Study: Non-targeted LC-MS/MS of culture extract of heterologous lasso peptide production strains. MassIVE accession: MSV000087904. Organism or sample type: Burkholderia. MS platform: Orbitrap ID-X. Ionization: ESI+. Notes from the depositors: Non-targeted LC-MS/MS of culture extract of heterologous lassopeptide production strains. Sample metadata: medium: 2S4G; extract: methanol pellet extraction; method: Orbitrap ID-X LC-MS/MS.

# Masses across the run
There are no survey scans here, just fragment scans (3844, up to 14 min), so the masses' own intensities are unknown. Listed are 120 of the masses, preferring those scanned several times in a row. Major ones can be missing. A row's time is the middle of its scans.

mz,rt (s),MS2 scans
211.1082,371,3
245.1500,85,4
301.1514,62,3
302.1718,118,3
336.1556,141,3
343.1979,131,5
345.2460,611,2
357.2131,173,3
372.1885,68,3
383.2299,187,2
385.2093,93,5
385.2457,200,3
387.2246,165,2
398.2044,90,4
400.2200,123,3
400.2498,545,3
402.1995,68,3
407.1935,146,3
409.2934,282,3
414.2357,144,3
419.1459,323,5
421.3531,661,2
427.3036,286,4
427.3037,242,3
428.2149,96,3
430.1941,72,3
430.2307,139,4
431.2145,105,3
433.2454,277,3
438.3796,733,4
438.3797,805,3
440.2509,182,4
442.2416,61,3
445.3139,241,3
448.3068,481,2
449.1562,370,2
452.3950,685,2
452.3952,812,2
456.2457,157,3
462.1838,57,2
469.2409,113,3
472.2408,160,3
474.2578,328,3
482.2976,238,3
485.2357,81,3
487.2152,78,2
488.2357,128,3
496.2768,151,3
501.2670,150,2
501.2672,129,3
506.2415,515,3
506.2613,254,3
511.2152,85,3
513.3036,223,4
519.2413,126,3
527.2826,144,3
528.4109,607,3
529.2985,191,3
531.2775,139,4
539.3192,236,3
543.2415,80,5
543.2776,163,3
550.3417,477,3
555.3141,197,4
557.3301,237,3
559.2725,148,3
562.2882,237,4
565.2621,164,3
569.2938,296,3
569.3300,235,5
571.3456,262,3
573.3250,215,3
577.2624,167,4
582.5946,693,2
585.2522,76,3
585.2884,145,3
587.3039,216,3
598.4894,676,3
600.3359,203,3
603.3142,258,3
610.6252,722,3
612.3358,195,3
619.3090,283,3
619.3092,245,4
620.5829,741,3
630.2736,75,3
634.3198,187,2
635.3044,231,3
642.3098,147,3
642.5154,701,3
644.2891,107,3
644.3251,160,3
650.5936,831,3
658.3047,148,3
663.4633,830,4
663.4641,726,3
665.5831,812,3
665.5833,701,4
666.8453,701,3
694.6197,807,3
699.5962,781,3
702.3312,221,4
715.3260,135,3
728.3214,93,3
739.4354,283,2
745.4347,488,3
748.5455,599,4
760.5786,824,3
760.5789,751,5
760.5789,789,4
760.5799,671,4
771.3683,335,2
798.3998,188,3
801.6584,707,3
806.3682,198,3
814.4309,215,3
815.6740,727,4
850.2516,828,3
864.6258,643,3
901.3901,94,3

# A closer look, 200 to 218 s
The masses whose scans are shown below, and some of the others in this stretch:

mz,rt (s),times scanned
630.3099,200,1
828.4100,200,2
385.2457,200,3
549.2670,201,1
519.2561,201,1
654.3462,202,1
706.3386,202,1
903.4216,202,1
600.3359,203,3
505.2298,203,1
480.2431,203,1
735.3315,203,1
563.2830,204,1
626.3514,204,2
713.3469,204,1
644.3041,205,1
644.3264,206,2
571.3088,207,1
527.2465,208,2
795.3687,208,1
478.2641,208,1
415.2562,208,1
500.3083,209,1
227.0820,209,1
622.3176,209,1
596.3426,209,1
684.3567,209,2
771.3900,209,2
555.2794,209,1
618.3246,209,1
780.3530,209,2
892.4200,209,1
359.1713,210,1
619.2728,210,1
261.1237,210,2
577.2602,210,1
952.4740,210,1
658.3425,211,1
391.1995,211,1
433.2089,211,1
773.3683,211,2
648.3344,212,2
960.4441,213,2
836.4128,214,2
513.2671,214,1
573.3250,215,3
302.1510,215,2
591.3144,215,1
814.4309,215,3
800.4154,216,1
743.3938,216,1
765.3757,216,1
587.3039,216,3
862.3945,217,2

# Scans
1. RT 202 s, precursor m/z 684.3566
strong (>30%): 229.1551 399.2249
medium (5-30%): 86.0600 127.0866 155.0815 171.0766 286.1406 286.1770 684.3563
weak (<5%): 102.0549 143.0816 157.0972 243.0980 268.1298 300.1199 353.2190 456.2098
Tentative composition C30H50N7O11+. A better scan would help confirm this. Estimated probability 0.75.
Assigned peaks:
684.3563 = C30H50N7O11+ precursor
456.2098 = C19H30N5O8+
399.2249 = C18H31N4O6+
353.2190 = C17H29N4O4+
229.1551 = C11H21N2O3+
171.0766 = C7H11N2O3+
155.0815 = C7H11N2O2+
127.0866 = C6H11N2O+
86.0600 = C4H8NO+

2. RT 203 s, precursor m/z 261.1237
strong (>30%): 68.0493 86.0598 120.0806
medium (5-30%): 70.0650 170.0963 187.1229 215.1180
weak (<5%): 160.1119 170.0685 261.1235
Ion formula C14H17N2O3+; adduct and structure open. Estimated probability 1.00. Class: Carboxylic acids and derivatives.
Assigned peaks:
261.1235 = C14H17N2O3+ precursor
215.1180 = C13H15N2O+ loss of CH2O2
187.1229 = C12H15N2+ loss of C2H2O3
170.0963 = C12H12N+ loss of C2H5NO3
120.0806 = C8H10N+ loss of C6H7NO3
86.0598 = C4H8NO+ loss of C10H9NO2
70.0650 = C4H8N+ loss of C10H9NO3
68.0493 = C4H6N+ loss of C10H11NO3

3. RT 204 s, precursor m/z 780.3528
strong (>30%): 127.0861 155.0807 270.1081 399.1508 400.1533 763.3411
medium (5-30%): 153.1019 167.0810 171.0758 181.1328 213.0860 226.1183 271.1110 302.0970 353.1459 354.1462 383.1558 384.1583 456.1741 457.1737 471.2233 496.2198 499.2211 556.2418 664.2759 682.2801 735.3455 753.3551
By mass alone: 171.0758 C7H11N2O3+. No confident formula. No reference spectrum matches.

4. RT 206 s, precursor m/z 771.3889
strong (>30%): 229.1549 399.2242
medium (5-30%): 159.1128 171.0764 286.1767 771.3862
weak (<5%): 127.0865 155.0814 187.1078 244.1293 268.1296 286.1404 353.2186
Tentative composition C33H55N8O13+. Estimated probability 0.54.
Assigned peaks:
771.3862 = C33H55N8O13+ precursor
244.1293 = C10H18N3O4+
229.1549 = C11H21N2O3+
187.1078 = C8H15N2O3+
171.0764 = C7H11N2O3+
159.1128 = C7H15N2O2+
127.0865 = C6H11N2O+

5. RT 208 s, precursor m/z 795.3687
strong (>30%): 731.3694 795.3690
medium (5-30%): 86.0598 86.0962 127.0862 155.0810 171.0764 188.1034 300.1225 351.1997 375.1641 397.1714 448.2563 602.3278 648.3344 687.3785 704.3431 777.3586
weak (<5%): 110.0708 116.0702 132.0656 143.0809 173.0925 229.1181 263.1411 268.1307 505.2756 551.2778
Neutral losses: H2O to 777.3586. By mass alone: 171.0764 C7H11N2O3+, 86.0962 C5H12N+, 86.0598 C4H8NO+. No confident formula. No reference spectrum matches.

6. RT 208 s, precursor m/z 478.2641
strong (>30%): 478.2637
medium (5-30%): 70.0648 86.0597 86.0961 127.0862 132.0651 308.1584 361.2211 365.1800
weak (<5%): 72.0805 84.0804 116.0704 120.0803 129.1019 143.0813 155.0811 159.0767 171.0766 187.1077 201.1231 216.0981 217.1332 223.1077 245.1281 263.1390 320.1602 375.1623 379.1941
C21H37N5NaO6+; most likely C21H37N5O6 as [M+Na]+. No structure assigned. This ion alone may not settle the call. Estimated probability 0.93.
Assigned peaks:
478.2637 = C21H37N5NaO6+ precursor
379.1941 = C16H28N4NaO5+ loss of C5H9NO
365.1800 = C15H26N4NaO5+ loss of C6H11NO
361.2211 = C17H30N4NaO3+ loss of C4H7NO3
320.1602 = C16H22N3O4+
308.1584 = C13H23N3NaO4+ loss of C8H14N2O2
263.1390 = C14H19N2O3+
245.1281 = C14H17N2O2+
223.1077 = C11H15N2O3+
217.1332 = C13H17N2O+
216.0981 = C8H14N3O4+
201.1231 = C9H17N2O3+
187.1077 = C8H15N2O3+
171.0766 = C7H11N2O3+
159.0767 = C6H11N2O3+
155.0811 = C7H11N2O2+
143.0813 = C6H11N2O2+
132.0651 = C5H10NO3+
129.1019 = C6H13N2O+
127.0862 = C6H11N2O+
120.0803 = C8H10N+
116.0704 = C5H10NO2+
86.0961 = C5H12N+
86.0597 = C4H8NO+
84.0804 = C5H10N+
72.0805 = C4H10N+
70.0648 = C4H8N+

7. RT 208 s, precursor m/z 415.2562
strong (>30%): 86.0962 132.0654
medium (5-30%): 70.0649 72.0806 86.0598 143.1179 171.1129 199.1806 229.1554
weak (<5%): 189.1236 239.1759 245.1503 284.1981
Tentative composition C19H35N4O6+. Estimated probability 0.59.
Assigned peaks:
245.1503 = C11H21N2O4+ loss of C8H14N2O2
229.1554 = C11H21N2O3+ loss of C8H14N2O3
199.1806 = C11H23N2O+
171.1129 = C8H15N2O2+
143.1179 = C7H15N2O+
132.0654 = C5H10NO3+
86.0962 = C5H12N+
86.0598 = C4H8NO+
72.0806 = C4H10N+
70.0649 = C4H8N+

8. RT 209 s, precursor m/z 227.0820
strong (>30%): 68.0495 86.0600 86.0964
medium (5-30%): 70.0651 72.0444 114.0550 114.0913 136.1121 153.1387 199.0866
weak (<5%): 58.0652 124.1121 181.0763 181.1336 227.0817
Tentative composition C13H11N2O2+. This spectrum alone may not be enough to confirm it.

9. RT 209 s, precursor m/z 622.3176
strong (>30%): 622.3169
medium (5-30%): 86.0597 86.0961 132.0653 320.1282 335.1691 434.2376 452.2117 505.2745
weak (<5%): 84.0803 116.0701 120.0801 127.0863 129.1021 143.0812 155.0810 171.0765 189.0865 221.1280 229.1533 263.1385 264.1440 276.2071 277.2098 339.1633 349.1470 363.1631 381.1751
C26H45N7NaO9+; most likely C26H45N7O9 as [M+Na]+. No structure assigned. This ion alone may not settle the call. Estimated probability 0.71.
Assigned peaks:
622.3169 = C26H45N7NaO9+ precursor
505.2745 = C22H38N6NaO6+ loss of C4H7NO3
381.1751 = C15H26N4NaO6+
276.2071 = C16H26N3O+
263.1385 = C14H19N2O3+
221.1280 = C12H17N2O2+
171.0765 = C7H11N2O3+
155.0810 = C7H11N2O2+
143.0812 = C6H11N2O2+
132.0653 = C5H10NO3+
129.1021 = C6H13N2O+
127.0863 = C6H11N2O+
120.0801 = C8H10N+
116.0701 = C5H10NO2+
86.0961 = C5H12N+
86.0597 = C4H8NO+
84.0803 = C5H10N+

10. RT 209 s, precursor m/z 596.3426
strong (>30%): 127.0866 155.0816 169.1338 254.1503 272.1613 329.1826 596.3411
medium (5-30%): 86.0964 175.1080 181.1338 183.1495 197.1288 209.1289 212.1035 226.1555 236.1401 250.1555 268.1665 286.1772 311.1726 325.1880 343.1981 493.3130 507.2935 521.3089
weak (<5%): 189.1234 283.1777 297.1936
C27H46N7O8+; most likely C27H45N7O8 as [M+H]+. No structure assigned. Estimated probability 0.77.
Assigned peaks:
596.3411 = C27H46N7O8+ precursor
521.3089 = C25H41N6O6+ loss of C2H5NO2
507.2935 = C24H39N6O6+ loss of C3H7NO2
493.3130 = C24H41N6O5+ loss of C3H5NO3
343.1981 = C15H27N4O5+
329.1826 = C14H25N4O5+
325.1880 = C15H25N4O4+
268.1665 = C13H22N3O3+
254.1503 = C12H20N3O3+
250.1555 = C13H20N3O2+
236.1401 = C12H18N3O2+
226.1555 = C11H20N3O2+
212.1035 = C9H14N3O3+
209.1289 = C11H17N2O2+
197.1288 = C10H17N2O2+
189.1234 = C8H17N2O3+
183.1495 = C10H19N2O+
181.1338 = C10H17N2O+
175.1080 = C7H15N2O3+
169.1338 = C9H17N2O+
155.0816 = C7H11N2O2+
127.0866 = C6H11N2O+
86.0964 = C5H12N+

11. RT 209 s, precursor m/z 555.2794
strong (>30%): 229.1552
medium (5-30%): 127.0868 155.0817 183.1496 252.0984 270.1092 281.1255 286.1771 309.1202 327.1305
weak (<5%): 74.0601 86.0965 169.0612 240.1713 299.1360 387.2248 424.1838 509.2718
By mass alone: 155.0817 C7H11N2O2+, 127.0868 C6H11N2O+. Ranked ion formulas (unconfirmed): C27H40N4NaO7+, score 0.11. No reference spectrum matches.

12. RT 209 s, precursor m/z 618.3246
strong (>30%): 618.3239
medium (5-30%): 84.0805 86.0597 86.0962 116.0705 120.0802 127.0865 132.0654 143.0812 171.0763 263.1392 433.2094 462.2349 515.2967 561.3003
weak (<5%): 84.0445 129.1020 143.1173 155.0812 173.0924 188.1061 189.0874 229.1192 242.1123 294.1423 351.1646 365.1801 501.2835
Elutes with scan 10, and the two masses fit one molecule, C27H45N7O8, as [M+H]+ there and [M+Na]+ here. Going by this scan only: Tentatively NCCCCC(NC(=O)C1CCCN1C(=O)CNC(=O)C1CC(O)CN1C(=O)C(Cc1ccccc1)NC(=O)CN)C(=O)O or a related isomer (C29H43N7O8, [M+H]+). A better scan would help confirm this. Estimated probability 0.69.
Assigned peaks:
618.3239 = C29H44N7O8+ precursor
515.2967 = C26H39N6O5+ loss of C3H5NO3
462.2349 = C22H32N5O6+ loss of C7H12N2O2
433.2094 = C21H29N4O6+ loss of C8H15N3O2
263.1392 = C14H19N2O3+
242.1123 = C8H14N6O3+•
188.1061 = C12H14NO+
173.0924 = C7H13N2O3+
171.0763 = C7H11N2O3+
155.0812 = C7H11N2O2+
143.1173 = C7H15N2O+
143.0812 = C6H11N2O2+
132.0654 = C5H10NO3+
129.1020 = C6H13N2O+
127.0865 = C6H11N2O+
120.0802 = C8H10N+
116.0705 = C5H10NO2+
86.0962 = C5H12N+
86.0597 = C4H8NO+
84.0805 = C5H10N+
84.0445 = C4H6NO+

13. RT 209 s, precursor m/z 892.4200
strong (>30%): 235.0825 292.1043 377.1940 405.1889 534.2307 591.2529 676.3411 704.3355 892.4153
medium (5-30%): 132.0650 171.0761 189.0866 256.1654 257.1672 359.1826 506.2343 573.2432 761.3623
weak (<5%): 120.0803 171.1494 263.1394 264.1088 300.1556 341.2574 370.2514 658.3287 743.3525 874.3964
By mass alone: 171.0761 C7H11N2O3+, 132.0650 C5H10NO3+. No confident formula. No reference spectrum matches.

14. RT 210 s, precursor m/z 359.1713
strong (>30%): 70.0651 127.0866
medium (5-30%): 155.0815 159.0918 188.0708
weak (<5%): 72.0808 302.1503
[M+H]+ of C18H22N4O4; probably NCC(=O)N1CCCC1C(=O)NC(Cc1c[nH]c2ccccc12)C(=O)O or a near isomer. Estimated probability 0.74.
Assigned peaks:
188.0708 = C11H10NO2+ loss of C7H13N3O2
159.0918 = C10H11N2+
155.0815 = C7H11N2O2+
127.0866 = C6H11N2O+
72.0808 = C4H10N+
70.0651 = C4H8N+

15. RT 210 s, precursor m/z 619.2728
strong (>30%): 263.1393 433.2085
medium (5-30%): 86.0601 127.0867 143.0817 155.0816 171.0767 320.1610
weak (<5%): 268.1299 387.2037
Tentative composition C28H39N6O10+. This ion alone may not settle the call. Estimated probability 0.59.
Assigned peaks:
320.1610 = C16H22N3O4+
263.1393 = C14H19N2O3+
171.0767 = C7H11N2O3+
155.0816 = C7H11N2O2+
143.0817 = C6H11N2O2+
127.0867 = C6H11N2O+
86.0601 = C4H8NO+

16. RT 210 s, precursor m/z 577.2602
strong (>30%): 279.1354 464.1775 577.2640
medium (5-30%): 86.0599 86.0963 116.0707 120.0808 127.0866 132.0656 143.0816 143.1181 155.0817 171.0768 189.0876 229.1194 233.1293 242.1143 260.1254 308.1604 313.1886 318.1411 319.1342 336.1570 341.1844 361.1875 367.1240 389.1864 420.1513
By mass alone: 171.0768 C7H11N2O3+, 155.0817 C7H11N2O2+, 143.1181 C7H15N2O+, 143.0816 C6H11N2O2+, 132.0656 C5H10NO3+, 127.0866 C6H11N2O+, 120.0808 C8H10N+, 116.0707 C5H10NO2+, 86.0963 C5H12N+, 86.0599 C4H8NO+. No confident formula. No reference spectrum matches.

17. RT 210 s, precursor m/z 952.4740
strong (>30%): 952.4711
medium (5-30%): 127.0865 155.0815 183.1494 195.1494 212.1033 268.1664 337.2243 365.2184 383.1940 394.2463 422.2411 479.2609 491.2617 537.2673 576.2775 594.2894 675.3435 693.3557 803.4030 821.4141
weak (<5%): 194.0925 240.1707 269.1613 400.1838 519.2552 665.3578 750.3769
By mass alone: 155.0815 C7H11N2O2+, 127.0865 C6H11N2O+. No confident formula. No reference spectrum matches.

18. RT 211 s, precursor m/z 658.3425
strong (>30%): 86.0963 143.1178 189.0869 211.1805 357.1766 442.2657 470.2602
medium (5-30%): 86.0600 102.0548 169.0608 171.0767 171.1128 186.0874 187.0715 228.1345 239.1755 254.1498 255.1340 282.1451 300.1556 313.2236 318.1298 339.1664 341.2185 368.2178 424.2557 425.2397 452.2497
C28H48N7O11+; most likely C28H47N7O11 as [M+H]+. No structure assigned. Estimated probability 0.95.
Assigned peaks:
368.2178 = C18H30N3O5+
341.2185 = C16H29N4O4+
313.2236 = C15H29N4O3+
255.1340 = C12H19N2O4+
254.1498 = C12H20N3O3+
239.1755 = C13H23N2O2+
228.1345 = C10H18N3O3+
211.1805 = C12H23N2O+
189.0869 = C7H13N2O4+
187.0715 = C7H11N2O4+
186.0874 = C7H12N3O3+
171.1128 = C8H15N2O2+
171.0767 = C7H11N2O3+
169.0608 = C7H9N2O3+
143.1178 = C7H15N2O+
102.0548 = C4H8NO2+
86.0963 = C5H12N+
86.0600 = C4H8NO+

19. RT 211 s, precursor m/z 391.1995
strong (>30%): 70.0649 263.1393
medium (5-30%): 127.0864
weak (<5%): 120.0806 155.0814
C19H27N4O5+; most likely C19H26N4O5 as [M+H]+. No structure assigned. Estimated probability 1.00. Class: Polypeptides.
Assigned peaks:
263.1393 = C14H19N2O3+ loss of C5H8N2O2
155.0814 = C7H11N2O2+
127.0864 = C6H11N2O+
120.0806 = C8H10N+
70.0649 = C4H8N+
Possible structures for C19H26N4O5 [M+H]+ (probability):
CC(N)C(=O)NCC(=O)N1CCCC1C(=O)NC(Cc1ccccc1)C(=O)O (in silico), p=20%
not listed, p=80%

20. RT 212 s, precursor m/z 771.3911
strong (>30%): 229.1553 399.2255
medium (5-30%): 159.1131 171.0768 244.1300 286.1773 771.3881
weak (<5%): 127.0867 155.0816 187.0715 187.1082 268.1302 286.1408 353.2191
Tentative composition C33H55N8O13+. Estimated probability 0.54.
Assigned peaks:
771.3881 = C33H55N8O13+ precursor
229.1553 = C11H21N2O3+
187.1082 = C8H15N2O3+
171.0768 = C7H11N2O3+
159.1131 = C7H15N2O2+
127.0867 = C6H11N2O+

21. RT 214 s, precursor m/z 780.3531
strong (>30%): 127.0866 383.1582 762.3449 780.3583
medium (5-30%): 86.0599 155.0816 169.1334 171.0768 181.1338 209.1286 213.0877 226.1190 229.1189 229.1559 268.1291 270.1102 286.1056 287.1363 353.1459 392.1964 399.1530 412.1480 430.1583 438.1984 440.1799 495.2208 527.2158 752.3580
Neutral losses: CO to 752.3580. By mass alone: 171.0768 C7H11N2O3+, 169.1334 C9H17N2O+, 155.0816 C7H11N2O2+, 127.0866 C6H11N2O+, 86.0599 C4H8NO+. No confident formula. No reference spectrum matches.

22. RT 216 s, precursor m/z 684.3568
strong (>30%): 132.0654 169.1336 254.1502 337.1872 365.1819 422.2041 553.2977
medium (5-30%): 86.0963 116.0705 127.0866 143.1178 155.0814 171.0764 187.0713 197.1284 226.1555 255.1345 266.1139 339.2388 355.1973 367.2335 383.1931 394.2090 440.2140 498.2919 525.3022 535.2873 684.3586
By mass alone: 171.0764 C7H11N2O3+, 169.1336 C9H17N2O+, 155.0814 C7H11N2O2+, 143.1178 C7H15N2O+, 132.0654 C5H10NO3+, 127.0866 C6H11N2O+, 116.0705 C5H10NO2+, 86.0963 C5H12N+. No confident formula. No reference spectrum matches.

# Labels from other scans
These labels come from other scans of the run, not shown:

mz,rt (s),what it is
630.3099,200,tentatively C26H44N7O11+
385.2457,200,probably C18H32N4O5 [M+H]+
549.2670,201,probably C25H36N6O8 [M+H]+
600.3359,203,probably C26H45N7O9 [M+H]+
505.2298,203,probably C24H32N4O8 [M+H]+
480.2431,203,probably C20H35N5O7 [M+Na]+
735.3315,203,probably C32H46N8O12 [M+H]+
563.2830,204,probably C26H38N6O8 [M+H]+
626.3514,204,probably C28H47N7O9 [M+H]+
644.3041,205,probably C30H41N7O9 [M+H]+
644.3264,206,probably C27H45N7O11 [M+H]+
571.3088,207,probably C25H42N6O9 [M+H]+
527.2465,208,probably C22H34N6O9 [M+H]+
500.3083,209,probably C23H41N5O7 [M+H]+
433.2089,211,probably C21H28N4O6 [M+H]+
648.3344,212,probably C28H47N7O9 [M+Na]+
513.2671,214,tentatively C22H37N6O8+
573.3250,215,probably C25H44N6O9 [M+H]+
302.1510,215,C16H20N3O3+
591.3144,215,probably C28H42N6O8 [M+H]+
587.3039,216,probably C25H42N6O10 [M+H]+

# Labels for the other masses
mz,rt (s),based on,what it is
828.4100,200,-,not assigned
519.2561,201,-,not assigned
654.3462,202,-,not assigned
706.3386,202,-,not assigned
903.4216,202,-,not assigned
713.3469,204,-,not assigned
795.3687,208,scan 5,not assigned
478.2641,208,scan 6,probably C21H37N5O6 [M+Na]+
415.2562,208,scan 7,tentatively C19H35N4O6+
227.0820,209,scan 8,tentatively C13H11N2O2+
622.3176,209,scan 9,probably C26H45N7O9 [M+Na]+
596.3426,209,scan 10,probably C27H45N7O8 [M+H]+
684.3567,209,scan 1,tentatively C30H50N7O11+
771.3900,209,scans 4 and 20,tentatively C33H55N8O13+
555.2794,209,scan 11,not assigned
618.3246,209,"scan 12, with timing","tentatively NCCCCC(NC(=O)C1CCCN1C(=O)CNC(=O)C1CC(O)CN1C(=O)C(Cc1ccccc1)NC(=O)CN)C(=O)O or an isomer, C29H43N7O8 [M+H]+, though it may just be [M+Na]+ of the molecule that gives 596.3426 (C27H45N7O8)"
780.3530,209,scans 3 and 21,not assigned
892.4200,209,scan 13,not assigned
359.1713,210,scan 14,"likely NCC(=O)N1CCCC1C(=O)NC(Cc1c[nH]c2ccccc12)C(=O)O or an isomer, C18H22N4O4 [M+H]+"
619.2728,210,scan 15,tentatively C28H39N6O10+
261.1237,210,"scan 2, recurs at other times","C14H17N2O3+ (perhaps background, or a peak's tail)"
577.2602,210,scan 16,not assigned
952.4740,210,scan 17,not assigned
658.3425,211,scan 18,probably C28H47N7O11 [M+H]+
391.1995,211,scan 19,probably C19H26N4O5 [M+H]+
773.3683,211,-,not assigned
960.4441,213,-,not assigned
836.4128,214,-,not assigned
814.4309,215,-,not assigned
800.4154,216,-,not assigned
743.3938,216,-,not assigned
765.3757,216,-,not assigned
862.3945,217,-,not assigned